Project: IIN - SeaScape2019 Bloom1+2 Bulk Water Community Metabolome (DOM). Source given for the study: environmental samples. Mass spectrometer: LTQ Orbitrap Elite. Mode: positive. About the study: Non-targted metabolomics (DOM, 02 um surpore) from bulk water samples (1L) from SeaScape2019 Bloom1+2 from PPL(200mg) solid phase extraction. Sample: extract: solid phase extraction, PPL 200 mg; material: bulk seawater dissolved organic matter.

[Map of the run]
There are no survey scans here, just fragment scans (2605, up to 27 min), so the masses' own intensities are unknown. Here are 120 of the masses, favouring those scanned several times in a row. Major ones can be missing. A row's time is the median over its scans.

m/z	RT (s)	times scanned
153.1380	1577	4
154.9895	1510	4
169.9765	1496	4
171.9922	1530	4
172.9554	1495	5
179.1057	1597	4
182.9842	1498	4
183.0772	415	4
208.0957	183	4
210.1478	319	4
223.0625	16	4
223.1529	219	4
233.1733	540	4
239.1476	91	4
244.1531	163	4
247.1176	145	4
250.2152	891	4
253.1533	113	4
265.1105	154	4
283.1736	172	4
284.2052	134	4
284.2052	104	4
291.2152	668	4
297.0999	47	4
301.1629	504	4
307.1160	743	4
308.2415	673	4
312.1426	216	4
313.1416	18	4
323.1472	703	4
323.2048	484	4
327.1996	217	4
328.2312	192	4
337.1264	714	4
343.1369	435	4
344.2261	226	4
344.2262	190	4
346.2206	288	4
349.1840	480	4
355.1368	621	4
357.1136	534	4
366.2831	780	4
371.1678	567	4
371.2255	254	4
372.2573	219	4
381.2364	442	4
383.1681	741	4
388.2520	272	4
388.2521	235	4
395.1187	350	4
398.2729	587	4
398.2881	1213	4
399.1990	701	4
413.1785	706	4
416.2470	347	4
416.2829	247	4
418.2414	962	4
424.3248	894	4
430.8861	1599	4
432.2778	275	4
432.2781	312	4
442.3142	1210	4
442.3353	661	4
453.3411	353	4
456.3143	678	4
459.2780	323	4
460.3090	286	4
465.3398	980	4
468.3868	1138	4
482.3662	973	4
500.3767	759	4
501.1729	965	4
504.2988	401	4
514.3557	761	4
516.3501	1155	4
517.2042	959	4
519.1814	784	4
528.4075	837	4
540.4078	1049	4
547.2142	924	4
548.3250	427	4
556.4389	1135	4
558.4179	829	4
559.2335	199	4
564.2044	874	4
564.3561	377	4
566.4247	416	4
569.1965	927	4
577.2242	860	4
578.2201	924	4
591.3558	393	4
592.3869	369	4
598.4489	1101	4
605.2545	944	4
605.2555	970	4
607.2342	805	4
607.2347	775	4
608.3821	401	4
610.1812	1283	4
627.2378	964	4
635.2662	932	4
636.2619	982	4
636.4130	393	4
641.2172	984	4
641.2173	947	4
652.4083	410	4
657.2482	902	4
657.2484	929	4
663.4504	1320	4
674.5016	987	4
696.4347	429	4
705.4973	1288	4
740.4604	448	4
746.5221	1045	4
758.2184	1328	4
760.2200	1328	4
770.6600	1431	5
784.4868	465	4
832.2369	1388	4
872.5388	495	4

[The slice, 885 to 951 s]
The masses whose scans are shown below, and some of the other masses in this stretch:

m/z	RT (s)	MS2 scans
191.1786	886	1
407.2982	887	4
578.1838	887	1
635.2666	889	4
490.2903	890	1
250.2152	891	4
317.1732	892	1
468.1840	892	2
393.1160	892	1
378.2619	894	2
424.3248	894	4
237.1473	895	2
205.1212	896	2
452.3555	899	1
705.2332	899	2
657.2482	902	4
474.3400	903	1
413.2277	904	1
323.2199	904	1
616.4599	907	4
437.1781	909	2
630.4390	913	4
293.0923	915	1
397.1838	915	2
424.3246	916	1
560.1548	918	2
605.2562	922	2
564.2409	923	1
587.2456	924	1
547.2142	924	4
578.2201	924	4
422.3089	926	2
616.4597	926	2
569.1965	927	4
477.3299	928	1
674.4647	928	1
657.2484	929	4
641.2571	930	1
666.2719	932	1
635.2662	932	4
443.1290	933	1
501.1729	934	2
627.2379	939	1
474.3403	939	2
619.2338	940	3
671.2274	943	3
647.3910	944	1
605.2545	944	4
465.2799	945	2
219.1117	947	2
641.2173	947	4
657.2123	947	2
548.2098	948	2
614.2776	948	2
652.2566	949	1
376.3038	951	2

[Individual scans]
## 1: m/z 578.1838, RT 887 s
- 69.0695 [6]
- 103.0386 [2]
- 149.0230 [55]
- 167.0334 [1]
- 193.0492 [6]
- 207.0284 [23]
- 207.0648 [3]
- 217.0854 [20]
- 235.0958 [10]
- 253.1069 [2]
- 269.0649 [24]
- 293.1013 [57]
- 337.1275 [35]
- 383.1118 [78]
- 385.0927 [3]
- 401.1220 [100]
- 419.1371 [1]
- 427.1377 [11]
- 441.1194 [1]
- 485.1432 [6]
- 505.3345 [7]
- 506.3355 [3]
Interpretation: Composition C27H32NO13+; not identified further.
Assigned peaks:
  69.0695 C5H9+
  149.0230 C8H5O3+
  193.0492 C10H9O4+
  207.0284 C10H7O5+
  217.0854 C13H13O3+
  235.0958 C13H15O4+
  269.0649 C12H13O7+
  293.1013 C15H17O6+
  337.1275 C17H21O7+
  383.1118 C21H19O7+
  401.1220 C21H21O8+
  427.1377 C23H23O8+
  485.1432 C25H25O10+ loss of C2H7NO3

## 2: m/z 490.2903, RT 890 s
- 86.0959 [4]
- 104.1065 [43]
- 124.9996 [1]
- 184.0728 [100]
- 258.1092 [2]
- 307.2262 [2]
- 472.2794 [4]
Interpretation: Fragments are those of a lysophosphatidylcholine. Mass fits LPC 16:3, C24H44NO7P, as [M+H]+. The chain is known only by its carbons and double bonds.
Assigned peaks:
  86.0959 C5H12N+
  104.1065 C5H14NO+
  184.0728 C5H15NO4P+

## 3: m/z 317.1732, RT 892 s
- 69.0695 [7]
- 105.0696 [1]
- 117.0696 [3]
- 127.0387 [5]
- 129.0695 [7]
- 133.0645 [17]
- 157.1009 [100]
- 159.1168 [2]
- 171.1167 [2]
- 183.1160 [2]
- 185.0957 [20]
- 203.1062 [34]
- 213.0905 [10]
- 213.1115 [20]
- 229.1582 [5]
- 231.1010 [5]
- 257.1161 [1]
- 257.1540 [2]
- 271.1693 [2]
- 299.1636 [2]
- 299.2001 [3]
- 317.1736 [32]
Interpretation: C19H25O4+; most likely C19H24O4 as [M+H]+. No structure assigned.
Assigned peaks:
  69.0695 C5H9+
  127.0387 C6H7O3+
  129.0695 C10H9+
  133.0645 C9H9O+
  157.1009 C12H13+
  185.0957 C13H13O+
  203.1062 C13H15O2+
  213.0905 C14H13O2+
  213.1115 C11H17O4+
  229.1582 C16H21O+ loss of C3H4O3
  231.1010 C14H15O3+ loss of C5H10O
  317.1736 C19H25O4+ (precursor)

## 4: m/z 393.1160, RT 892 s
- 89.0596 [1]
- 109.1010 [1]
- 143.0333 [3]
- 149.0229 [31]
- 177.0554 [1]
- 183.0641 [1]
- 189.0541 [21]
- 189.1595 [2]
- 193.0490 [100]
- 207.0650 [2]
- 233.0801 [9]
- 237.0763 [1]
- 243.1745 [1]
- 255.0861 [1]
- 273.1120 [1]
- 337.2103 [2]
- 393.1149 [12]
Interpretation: Best ion formula, uncertain: C19H21O9+.
Assigned peaks:
  149.0229 C8H5O3+
  189.0541 C11H9O3+
  193.0490 C10H9O4+
  233.0801 C13H13O4+
  393.1149 C19H21O9+ (precursor)

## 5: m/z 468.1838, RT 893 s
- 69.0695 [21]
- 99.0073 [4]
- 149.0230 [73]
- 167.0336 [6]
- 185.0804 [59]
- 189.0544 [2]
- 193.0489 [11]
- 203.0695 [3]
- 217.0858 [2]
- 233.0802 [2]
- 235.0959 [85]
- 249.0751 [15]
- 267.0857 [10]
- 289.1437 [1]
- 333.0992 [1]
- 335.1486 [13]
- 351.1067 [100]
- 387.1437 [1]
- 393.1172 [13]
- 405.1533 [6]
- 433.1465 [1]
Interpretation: C22H30NO10+; most likely C22H26O10 as [M+NH4]+. No structure assigned.
Assigned peaks:
  69.0695 C5H9+
  149.0230 C8H5O3+
  167.0336 C8H7O4+
  185.0804 C9H13O4+
  193.0489 C10H9O4+
  235.0959 C13H15O4+
  249.0751 C13H13O5+
  267.0857 C13H15O6+
  335.1486 C18H23O6+
  351.1067 C17H19O8+
  393.1172 C19H21O9+ loss of C3H9NO
  405.1533 C21H25O8+ loss of CH5NO2

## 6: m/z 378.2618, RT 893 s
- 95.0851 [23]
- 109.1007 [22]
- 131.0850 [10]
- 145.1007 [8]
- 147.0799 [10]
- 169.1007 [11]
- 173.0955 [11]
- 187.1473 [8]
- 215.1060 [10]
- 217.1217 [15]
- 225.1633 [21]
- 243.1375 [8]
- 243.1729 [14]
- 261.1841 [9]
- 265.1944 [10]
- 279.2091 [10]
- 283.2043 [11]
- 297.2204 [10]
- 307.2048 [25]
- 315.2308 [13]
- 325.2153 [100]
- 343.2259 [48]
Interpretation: Composition C22H36NO4+; not identified further.
Assigned peaks:
  95.0851 C7H11+
  109.1007 C8H13+
  131.0850 C10H11+
  145.1007 C11H13+
  147.0799 C10H11O+
  169.1007 C13H13+
  173.0955 C12H13O+
  187.1473 C14H19+
  217.1217 C14H17O2+
  243.1729 C17H23O+
  261.1841 C17H25O2+
  265.1944 C20H25+
  279.2091 C21H27+
  283.2043 C20H27O+
  297.2204 C21H29O+
  307.2048 C22H27O+
  315.2308 C21H31O2+ loss of CH5NO2
  325.2153 C22H29O2+ loss of 2 H2O + NH3
  343.2259 C22H31O3+ loss of H2O + NH3

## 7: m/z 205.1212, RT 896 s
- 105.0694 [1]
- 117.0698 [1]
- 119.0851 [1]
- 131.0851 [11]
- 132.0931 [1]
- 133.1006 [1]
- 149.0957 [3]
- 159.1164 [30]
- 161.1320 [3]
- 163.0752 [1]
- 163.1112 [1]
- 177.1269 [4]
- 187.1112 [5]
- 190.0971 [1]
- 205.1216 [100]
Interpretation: Composition C13H17O2+; not identified further.
Assigned peaks:
  131.0851 C10H11+ loss of C3H6O2
  149.0957 C10H13O+ loss of C3H4O
  159.1164 C12H15+ loss of CH2O2
  161.1320 C12H17+ loss of CO2
  177.1269 C12H17O+ loss of CO
  187.1112 C13H15O+ loss of H2O
  205.1216 C13H17O2+ (precursor)

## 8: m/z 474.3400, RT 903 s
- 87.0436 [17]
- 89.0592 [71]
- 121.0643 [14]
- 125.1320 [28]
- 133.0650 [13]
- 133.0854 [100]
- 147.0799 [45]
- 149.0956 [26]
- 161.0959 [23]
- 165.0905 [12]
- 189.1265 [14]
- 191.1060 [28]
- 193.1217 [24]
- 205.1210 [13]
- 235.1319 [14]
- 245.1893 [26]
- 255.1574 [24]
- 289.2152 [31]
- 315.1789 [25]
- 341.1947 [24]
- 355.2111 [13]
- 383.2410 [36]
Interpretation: C25H48NO7+; most likely C25H44O7 as [M+NH4]+. No structure assigned. Class: Benzene and substituted derivatives.
Assigned peaks:
  87.0436 C4H7O2+
  121.0643 C8H9O+
  125.1320 C9H17+
  133.0650 C9H9O+
  147.0799 C10H11O+
  149.0956 C10H13O+
  161.0959 C11H13O+
  165.0905 C10H13O2+
  189.1265 C13H17O+
  191.1060 C12H15O2+
  193.1217 C12H17O2+
  205.1210 C13H17O2+
  235.1319 C14H19O3+
  245.1893 C17H25O+
  255.1574 C14H23O4+
  315.1789 C16H27O6+

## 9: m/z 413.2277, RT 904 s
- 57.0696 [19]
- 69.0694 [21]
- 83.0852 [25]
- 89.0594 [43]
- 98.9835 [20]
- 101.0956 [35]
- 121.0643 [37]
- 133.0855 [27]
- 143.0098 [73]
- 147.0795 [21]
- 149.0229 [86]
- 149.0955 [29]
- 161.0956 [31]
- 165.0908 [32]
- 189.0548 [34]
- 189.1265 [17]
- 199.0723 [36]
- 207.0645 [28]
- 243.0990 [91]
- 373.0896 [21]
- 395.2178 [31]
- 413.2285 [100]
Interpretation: Best ion formula, uncertain: C23H34NaO5+. A better scan would help confirm this.
Assigned peaks:
  57.0696 C4H9+
  69.0694 C5H9+
  83.0852 C6H11+
  101.0956 C6H13O+
  121.0643 C8H9O+
  143.0098 C7H4NaO2+
  147.0795 C10H11O+
  149.0229 C8H5O3+
  149.0955 C10H13O+
  161.0956 C11H13O+
  165.0908 C10H13O2+
  189.0548 C11H9O3+
  189.1265 C13H17O+
  199.0723 C11H12NaO2+
  207.0645 C11H11O4+
  243.0990 C13H16NaO3+
  395.2178 C23H32NaO4+ loss of H2O
  413.2285 C23H34NaO5+ (precursor)
Structure candidates for C23H34O5 [M+Na]+, most likely first:
  Gitoxigenin, CC12CCC(O)CC1CCC1C2CCC2(C)C(C3=CC(=O)OC3)C(O)CC12O: 0.04
  ALFADOLONE (aDOLONE) ACETATE, BP STANDARD, CC(=O)OCC(=O)C1CCC2C3CCC4CC(O)CCC4(C)C3C(=O)CC12C: 0.03
  Sarmentogenin, CC12CCC(O)CC1CCC1C2C(O)CC2(C)C(C3=CC(=O)OC3)CCC12O: 0.03
  not listed: 0.90

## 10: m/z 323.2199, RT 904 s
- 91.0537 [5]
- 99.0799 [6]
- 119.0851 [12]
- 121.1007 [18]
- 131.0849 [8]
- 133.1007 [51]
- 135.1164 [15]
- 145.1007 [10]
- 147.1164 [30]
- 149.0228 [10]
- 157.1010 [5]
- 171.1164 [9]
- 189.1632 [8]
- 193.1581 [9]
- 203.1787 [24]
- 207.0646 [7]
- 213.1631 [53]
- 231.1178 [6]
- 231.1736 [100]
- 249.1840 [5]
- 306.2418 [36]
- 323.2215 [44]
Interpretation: Composition C19H31O4+; not identified further.
Assigned peaks:
  91.0537 C7H7+
  99.0799 C6H11O+
  119.0851 C9H11+
  121.1007 C9H13+
  131.0849 C10H11+
  133.1007 C10H13+
  135.1164 C10H15+
  145.1007 C11H13+
  147.1164 C11H15+
  149.0228 C8H5O3+
  157.1010 C12H13+
  171.1164 C13H15+
  189.1632 C14H21+
  193.1581 C13H21O+
  203.1787 C15H23+
  213.1631 C16H21+
  231.1736 C16H23O+ loss of C3H8O3
  249.1840 C16H25O2+ loss of C3H6O2
  323.2215 C19H31O4+ (precursor)

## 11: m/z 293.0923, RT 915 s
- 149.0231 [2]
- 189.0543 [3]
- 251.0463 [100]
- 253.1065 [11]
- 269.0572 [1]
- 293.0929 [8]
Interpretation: C15H18O4P+; most likely C15H17O4P as [M+H]+. No structure assigned. Class: Organic phosphoric acids and derivatives.
Assigned peaks:
  251.0463 C12H12O4P+ loss of C3H6
  293.0929 C15H18O4P+ (precursor)
Structure candidates for C15H17O4P [M+H]+, most likely first:
  Isopropyl diphenyl phosphate, CC(C)OP(=O)(Oc1ccccc1)Oc1ccccc1: 0.33
  not listed: 0.67

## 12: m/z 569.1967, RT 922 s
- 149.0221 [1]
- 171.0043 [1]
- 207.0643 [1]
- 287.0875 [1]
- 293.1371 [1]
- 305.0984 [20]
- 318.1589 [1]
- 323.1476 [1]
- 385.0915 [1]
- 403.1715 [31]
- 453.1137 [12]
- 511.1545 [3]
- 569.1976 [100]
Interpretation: C28H34NaO11+; most likely C28H34O11 as [M+Na]+. No structure assigned.
Assigned peaks:
  207.0643 C11H11O4+
  305.0984 C14H18NaO6+
  403.1715 C20H28NaO7+
  453.1137 C22H22NaO9+
  511.1545 C25H28NaO10+ loss of C3H6O
  569.1976 C28H34NaO11+ (precursor)

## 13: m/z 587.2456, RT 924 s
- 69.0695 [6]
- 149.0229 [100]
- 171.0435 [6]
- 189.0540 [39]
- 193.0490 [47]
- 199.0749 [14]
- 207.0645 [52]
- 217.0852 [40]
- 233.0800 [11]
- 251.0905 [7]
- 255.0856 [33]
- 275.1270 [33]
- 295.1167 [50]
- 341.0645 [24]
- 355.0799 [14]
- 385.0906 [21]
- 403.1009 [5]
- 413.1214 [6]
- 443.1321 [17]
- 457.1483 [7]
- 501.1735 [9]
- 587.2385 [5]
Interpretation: Best ion formula, uncertain: C31H39O11+.
Assigned peaks:
  69.0695 C5H9+
  149.0229 C8H5O3+
  171.0435 C11H7O2+
  189.0540 C11H9O3+
  193.0490 C10H9O4+
  199.0749 C13H11O2+
  207.0645 C11H11O4+
  217.0852 C13H13O3+
  233.0800 C13H13O4+
  251.0905 C13H15O5+
  255.0856 C12H15O6+
  275.1270 C16H19O4+
  295.1167 C15H19O6+
  341.0645 C18H13O7+
  355.0799 C19H15O7+
  385.0906 C20H17O8+
  403.1009 C20H19O9+
  413.1214 C22H21O8+
  443.1321 C23H23O9+
  457.1483 C24H25O9+
  501.1735 C26H29O10+ loss of C5H10O

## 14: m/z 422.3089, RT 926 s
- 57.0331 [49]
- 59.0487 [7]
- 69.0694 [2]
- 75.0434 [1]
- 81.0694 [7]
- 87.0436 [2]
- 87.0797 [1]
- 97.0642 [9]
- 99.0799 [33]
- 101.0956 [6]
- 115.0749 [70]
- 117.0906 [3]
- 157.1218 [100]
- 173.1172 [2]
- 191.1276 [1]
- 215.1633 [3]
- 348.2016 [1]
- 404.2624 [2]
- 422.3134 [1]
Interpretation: C21H44NO7+; most likely C21H40O7 as [M+NH4]+. No structure assigned.
Assigned peaks:
  57.0331 C3H5O+
  59.0487 C3H7O+
  81.0694 C6H9+
  97.0642 C6H9O+
  99.0799 C6H11O+
  101.0956 C6H13O+
  115.0749 C6H11O2+
  157.1218 C9H17O2+
  422.3134 C21H44NO7+ (precursor)

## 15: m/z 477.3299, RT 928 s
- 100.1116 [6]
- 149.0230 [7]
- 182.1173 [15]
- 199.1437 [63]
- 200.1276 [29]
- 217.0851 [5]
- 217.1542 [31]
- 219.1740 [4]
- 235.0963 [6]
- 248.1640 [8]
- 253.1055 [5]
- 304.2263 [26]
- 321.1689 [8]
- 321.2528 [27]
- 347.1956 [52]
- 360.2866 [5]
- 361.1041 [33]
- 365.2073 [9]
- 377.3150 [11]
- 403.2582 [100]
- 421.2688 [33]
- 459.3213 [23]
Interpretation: Composition C27H45N2O5+; not identified further.
Assigned peaks:
  100.1116 C6H14N+
  149.0230 C8H5O3+
  182.1173 C10H16NO2+
  199.1437 C10H19N2O2+
  200.1276 C10H18NO3+
  217.0851 C13H13O3+
  217.1542 C10H21N2O3+
  219.1740 C15H23O+
  235.0963 C13H15O4+
  248.1640 C15H22NO2+
  253.1055 C13H17O5+
  304.2263 C19H30NO2+
  321.1689 C18H25O5+
  321.2528 C19H33N2O2+
  347.1956 C19H27N2O4+
  377.3150 C23H41N2O2+
  403.2582 C23H35N2O4+ loss of C4H10O
  421.2688 C23H37N2O5+ loss of C4H8
  459.3213 C27H43N2O4+ loss of H2O

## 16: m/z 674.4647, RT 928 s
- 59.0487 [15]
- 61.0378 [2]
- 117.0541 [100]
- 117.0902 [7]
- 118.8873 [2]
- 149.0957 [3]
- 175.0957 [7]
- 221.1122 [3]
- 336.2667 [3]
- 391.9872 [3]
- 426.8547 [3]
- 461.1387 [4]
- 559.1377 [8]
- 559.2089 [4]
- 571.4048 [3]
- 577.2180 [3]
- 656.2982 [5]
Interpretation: Best ion formula, uncertain: C32H68NO13+.
Assigned peaks:
  59.0487 C3H7O+
  117.0541 C5H9O3+
  117.0902 C6H13O2+
  175.0957 C8H15O4+

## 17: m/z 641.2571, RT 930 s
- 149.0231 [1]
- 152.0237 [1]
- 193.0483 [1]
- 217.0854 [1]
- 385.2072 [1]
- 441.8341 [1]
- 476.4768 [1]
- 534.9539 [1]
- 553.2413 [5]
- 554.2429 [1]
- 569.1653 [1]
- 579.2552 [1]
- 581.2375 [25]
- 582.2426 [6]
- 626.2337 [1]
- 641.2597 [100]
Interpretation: C35H37N4O8+; most likely C35H36N4O8 as [M+H]+. No structure assigned. Class: Tetrapyrroles and derivatives.
Assigned peaks:
  553.2413 C32H33N4O5+ loss of C3H4O3
  581.2375 C33H33N4O6+ loss of C2H4O2
  641.2597 C35H37N4O8+ (precursor)

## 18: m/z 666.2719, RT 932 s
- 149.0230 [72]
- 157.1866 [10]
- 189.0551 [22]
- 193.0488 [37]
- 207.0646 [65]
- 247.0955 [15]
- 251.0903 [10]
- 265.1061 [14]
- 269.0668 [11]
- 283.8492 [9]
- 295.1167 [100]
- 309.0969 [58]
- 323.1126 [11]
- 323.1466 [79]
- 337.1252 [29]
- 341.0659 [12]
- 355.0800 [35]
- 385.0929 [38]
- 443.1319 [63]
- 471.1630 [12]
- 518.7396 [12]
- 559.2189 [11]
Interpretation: C32H44NO14+; most likely C32H40O14 as [M+NH4]+. No structure assigned.
Assigned peaks:
  149.0230 C8H5O3+
  193.0488 C10H9O4+
  207.0646 C11H11O4+
  247.0955 C14H15O4+
  251.0903 C13H15O5+
  265.1061 C14H17O5+
  269.0668 C15H11NO4+•
  295.1167 C15H19O6+
  355.0800 C19H15O7+
  443.1319 C23H23O9+
  471.1630 C25H27O9+

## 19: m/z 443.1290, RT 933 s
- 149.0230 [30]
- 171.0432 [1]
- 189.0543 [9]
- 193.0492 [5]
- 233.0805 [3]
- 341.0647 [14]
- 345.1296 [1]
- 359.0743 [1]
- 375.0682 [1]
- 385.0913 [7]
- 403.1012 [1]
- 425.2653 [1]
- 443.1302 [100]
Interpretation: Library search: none. Ranked ion formulas (unconfirmed): C21H24NaO9+ 0.66. If right, neutral C21H24O9, [M+Na]+. Under C21H24NaO9+: assigned product ions: 341.0647 C18H13O7+, 233.0805 C13H13O4+, 193.0492 C10H9O4+, 189.0543 C11H9O3+, 149.0230 C8H5O3+.

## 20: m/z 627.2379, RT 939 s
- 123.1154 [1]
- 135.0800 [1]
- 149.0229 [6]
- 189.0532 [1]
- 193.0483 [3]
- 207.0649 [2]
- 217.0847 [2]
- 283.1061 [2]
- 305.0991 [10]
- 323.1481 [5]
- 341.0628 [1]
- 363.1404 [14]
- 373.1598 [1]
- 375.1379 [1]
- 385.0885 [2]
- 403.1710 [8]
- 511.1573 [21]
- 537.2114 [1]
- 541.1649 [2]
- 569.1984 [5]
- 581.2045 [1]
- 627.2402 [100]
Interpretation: C31H40NaO12+; most likely C31H40O12 as [M+Na]+. No structure assigned.
Assigned peaks:
  135.0800 C9H11O+
  149.0229 C8H5O3+
  189.0532 C11H9O3+
  193.0483 C10H9O4+
  207.0649 C11H11O4+
  217.0847 C13H13O3+
  305.0991 C14H18NaO6+
  323.1481 C17H23O6+
  341.0628 C16H14NaO7+
  363.1404 C17H24NaO7+
  373.1598 C19H26NaO6+
  385.0885 C18H18NaO8+
  403.1710 C20H28NaO7+
  537.2114 C30H33O9+
  541.1649 C26H30NaO11+ loss of C5H10O
  627.2402 C31H40NaO12+ (precursor)

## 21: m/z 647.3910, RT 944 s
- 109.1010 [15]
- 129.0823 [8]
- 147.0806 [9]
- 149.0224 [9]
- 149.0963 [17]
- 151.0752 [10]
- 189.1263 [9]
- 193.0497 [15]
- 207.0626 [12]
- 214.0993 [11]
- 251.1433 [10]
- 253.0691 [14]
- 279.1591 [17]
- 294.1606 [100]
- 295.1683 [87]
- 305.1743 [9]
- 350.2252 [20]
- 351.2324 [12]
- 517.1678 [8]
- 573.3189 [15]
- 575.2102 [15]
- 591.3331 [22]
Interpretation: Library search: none. No confident formula. Fragments with one fitting formula: 151.0752 C9H11O2+, 149.0224 C8H5O3+, 109.1010 C8H13+.

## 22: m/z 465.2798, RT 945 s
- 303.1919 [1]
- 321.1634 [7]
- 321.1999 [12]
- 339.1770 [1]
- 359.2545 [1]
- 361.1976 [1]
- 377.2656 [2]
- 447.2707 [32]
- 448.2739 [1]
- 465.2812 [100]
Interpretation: C24H42NaO7+; most likely C24H42O7 as [M+Na]+. No structure assigned.
Assigned peaks:
  303.1919 C17H28NaO3+
  339.1770 C16H28NaO6+
  377.2656 C21H38NaO4+ loss of C3H4O3
  447.2707 C24H40NaO6+ loss of H2O
  465.2812 C24H42NaO7+ (precursor)

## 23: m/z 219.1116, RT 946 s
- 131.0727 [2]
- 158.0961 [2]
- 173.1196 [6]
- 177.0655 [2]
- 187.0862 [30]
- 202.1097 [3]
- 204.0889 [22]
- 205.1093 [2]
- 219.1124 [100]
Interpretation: C12H15N2O2+; most likely C12H14N2O2 as [M+H]+. No structure assigned.
Assigned peaks:
  158.0961 C11H12N+ loss of CH3NO2
  177.0655 C9H9N2O2+ loss of C3H6
  187.0862 C11H11N2O+ loss of CH4O
  204.0889 C11H12N2O2+•
  219.1124 C12H15N2O2+ (precursor)
Structure candidates for C12H14N2O2 [M+H]+, most likely first:
  2,2,4-trimethyl-6-nitro-1H-quinoline, CC1=CC(C)(C)Nc2ccc([N+](=O)[O-])cc21: 0.31
  2,2,4-trimethyl-7-nitro-1H-quinoline, CC1=CC(C)(C)Nc2cc([N+](=O)[O-])ccc21: 0.21
  1,3,3-trimethyl-2-methylidene-5-nitroindole, C=C1N(C)c2ccc([N+](=O)[O-])cc2C1(C)C: 0.06
  not listed: 0.42

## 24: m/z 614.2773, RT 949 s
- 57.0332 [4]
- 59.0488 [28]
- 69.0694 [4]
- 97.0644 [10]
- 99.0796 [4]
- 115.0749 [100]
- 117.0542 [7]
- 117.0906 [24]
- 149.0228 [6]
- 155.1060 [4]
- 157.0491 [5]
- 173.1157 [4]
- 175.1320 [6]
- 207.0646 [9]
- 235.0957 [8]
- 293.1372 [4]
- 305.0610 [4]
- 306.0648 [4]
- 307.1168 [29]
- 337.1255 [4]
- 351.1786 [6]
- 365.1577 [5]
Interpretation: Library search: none. Ranked ion formulas (unconfirmed): C29H44NO13+ 0.79. If right, neutral C29H40O13, [M+NH4]+. Under C29H44NO13+: peaks explained: 365.1577 C19H25O7+, 351.1786 C19H27O6+, 307.1168 C16H19O6+, 306.0648 C7H16NO12+, 293.1372 C16H21O5+, 235.0957 C13H15O4+, 207.0646 C11H11O4+, 175.1320 C9H19O3+, 173.1157 C9H17O3+, 157.0491 C7H9O4+, 155.1060 C9H15O2+, 149.0228 C8H5O3+, 117.0906 C6H13O2+, 117.0542 C5H9O3+, 115.0749 C6H11O2+, 97.0644 C6H9O+, 59.0488 C3H7O+, 57.0332 C3H5O+.

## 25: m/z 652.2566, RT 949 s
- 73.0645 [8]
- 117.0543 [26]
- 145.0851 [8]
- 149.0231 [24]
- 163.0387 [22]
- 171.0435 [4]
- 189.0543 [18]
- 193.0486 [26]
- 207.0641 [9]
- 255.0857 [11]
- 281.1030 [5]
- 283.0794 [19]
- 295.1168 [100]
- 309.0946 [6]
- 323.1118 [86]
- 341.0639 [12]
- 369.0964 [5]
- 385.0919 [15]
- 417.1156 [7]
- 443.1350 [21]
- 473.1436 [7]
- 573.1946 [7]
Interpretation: C31H42NO14+; most likely C31H38O14 as [M+NH4]+. No structure assigned.
Assigned peaks:
  73.0645 C4H9O+
  117.0543 C5H9O3+
  145.0851 C7H13O3+
  149.0231 C8H5O3+
  163.0387 C9H7O3+
  171.0435 C11H7O2+
  189.0543 C11H9O3+
  193.0486 C10H9O4+
  207.0641 C11H11O4+
  255.0857 C12H15O6+
  283.0794 C13H15O7+
  295.1168 C15H19O6+
  323.1118 C16H19O7+
  341.0639 C18H13O7+
  369.0964 C20H17O7+
  417.1156 C21H21O9+
  473.1436 C24H25O10+
  573.1946 C29H33O12+

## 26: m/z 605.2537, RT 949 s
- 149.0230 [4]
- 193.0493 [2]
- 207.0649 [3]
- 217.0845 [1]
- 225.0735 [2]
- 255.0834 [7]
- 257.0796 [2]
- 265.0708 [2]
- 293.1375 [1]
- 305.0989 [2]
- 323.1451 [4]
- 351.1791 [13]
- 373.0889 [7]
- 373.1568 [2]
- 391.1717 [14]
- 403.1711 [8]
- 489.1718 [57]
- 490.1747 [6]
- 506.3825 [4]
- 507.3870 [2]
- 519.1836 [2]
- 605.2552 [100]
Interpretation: C29H42NaO12+; most likely C29H42O12 as [M+Na]+. No structure assigned.
Assigned peaks:
  149.0230 C8H5O3+
  207.0649 C11H11O4+
  255.0834 C10H16NaO6+
  323.1451 C15H24NaO6+
  351.1791 C19H27O6+
  373.0889 C17H18NaO8+
  391.1717 C19H28NaO7+
  403.1711 C20H28NaO7+
  489.1718 C23H30NaO10+
  605.2552 C29H42NaO12+ (precursor)

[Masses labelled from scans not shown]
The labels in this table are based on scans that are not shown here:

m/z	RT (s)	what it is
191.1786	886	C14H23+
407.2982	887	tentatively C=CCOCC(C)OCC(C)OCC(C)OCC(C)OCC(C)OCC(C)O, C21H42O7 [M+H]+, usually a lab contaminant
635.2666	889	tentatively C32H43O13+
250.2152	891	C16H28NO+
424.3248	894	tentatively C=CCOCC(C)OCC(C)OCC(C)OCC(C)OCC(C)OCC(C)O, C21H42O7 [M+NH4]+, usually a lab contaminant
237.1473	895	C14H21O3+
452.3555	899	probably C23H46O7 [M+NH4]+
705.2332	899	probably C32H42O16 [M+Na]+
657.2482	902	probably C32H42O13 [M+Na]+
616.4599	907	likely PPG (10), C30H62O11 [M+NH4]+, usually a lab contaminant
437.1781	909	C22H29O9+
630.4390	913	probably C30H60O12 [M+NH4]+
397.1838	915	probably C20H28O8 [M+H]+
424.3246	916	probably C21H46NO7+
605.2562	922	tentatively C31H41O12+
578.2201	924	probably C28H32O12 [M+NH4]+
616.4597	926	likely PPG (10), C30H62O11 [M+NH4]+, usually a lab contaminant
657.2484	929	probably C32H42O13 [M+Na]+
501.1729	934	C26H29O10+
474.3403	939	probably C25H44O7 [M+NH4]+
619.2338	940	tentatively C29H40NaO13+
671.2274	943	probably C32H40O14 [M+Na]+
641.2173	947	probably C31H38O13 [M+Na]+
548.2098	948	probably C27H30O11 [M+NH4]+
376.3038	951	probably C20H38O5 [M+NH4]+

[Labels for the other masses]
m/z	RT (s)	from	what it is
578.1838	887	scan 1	C27H32NO13+
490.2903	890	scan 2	LPC 16:3, C24H44NO7P [M+H]+
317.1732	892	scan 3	probably C19H24O4 [M+H]+
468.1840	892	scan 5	probably C22H26O10 [M+NH4]+
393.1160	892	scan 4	tentatively C19H21O9+
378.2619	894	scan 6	C22H36NO4+
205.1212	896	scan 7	C13H17O2+
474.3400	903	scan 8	probably C25H44O7 [M+NH4]+
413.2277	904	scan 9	tentatively C23H34NaO5+
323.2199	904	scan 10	C19H31O4+
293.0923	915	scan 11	probably C15H17O4P [M+H]+
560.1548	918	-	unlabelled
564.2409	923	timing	probably [M+NH4]+ of the molecule that gives 569.1965 (C28H34O11)
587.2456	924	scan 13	tentatively C31H39O11+
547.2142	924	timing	probably [M+H]+ of the molecule that gives 569.1965 (C28H34O11)
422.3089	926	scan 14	probably C21H40O7 [M+NH4]+
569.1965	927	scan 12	probably C28H34O11 [M+Na]+
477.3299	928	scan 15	C27H45N2O5+
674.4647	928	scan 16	tentatively C32H68NO13+
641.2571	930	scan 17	probably C35H36N4O8 [M+H]+
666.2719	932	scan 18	probably C32H40O14 [M+NH4]+
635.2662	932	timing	probably [M+H]+ of the molecule that gives 657.2484 (C32H42O13)
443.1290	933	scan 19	unlabelled
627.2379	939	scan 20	probably C31H40O12 [M+Na]+
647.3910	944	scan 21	unlabelled
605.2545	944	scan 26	probably C29H42O12 [M+Na]+
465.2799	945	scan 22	probably C24H42O7 [M+Na]+
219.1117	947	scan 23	probably C12H14N2O2 [M+H]+
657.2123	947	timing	probably [M+Na]+ of the molecule that gives 652.2566 (C31H38O14)
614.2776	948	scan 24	unlabelled
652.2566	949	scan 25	probably C31H38O14 [M+NH4]+

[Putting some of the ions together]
- At 927 s, 3 masses probably come from one molecule, C28H34O11: 569.1965 [M+Na]+, 547.2142 [M+H]+ and 564.2409 [M+NH4]+.
- At 929 s, 2 masses probably come from one molecule, C32H42O13: 657.2484 [M+Na]+ and 635.2662 [M+H]+.
- At 949 s, 2 masses probably come from one molecule, C31H38O14: 652.2566 [M+NH4]+ and 657.2123 [M+Na]+.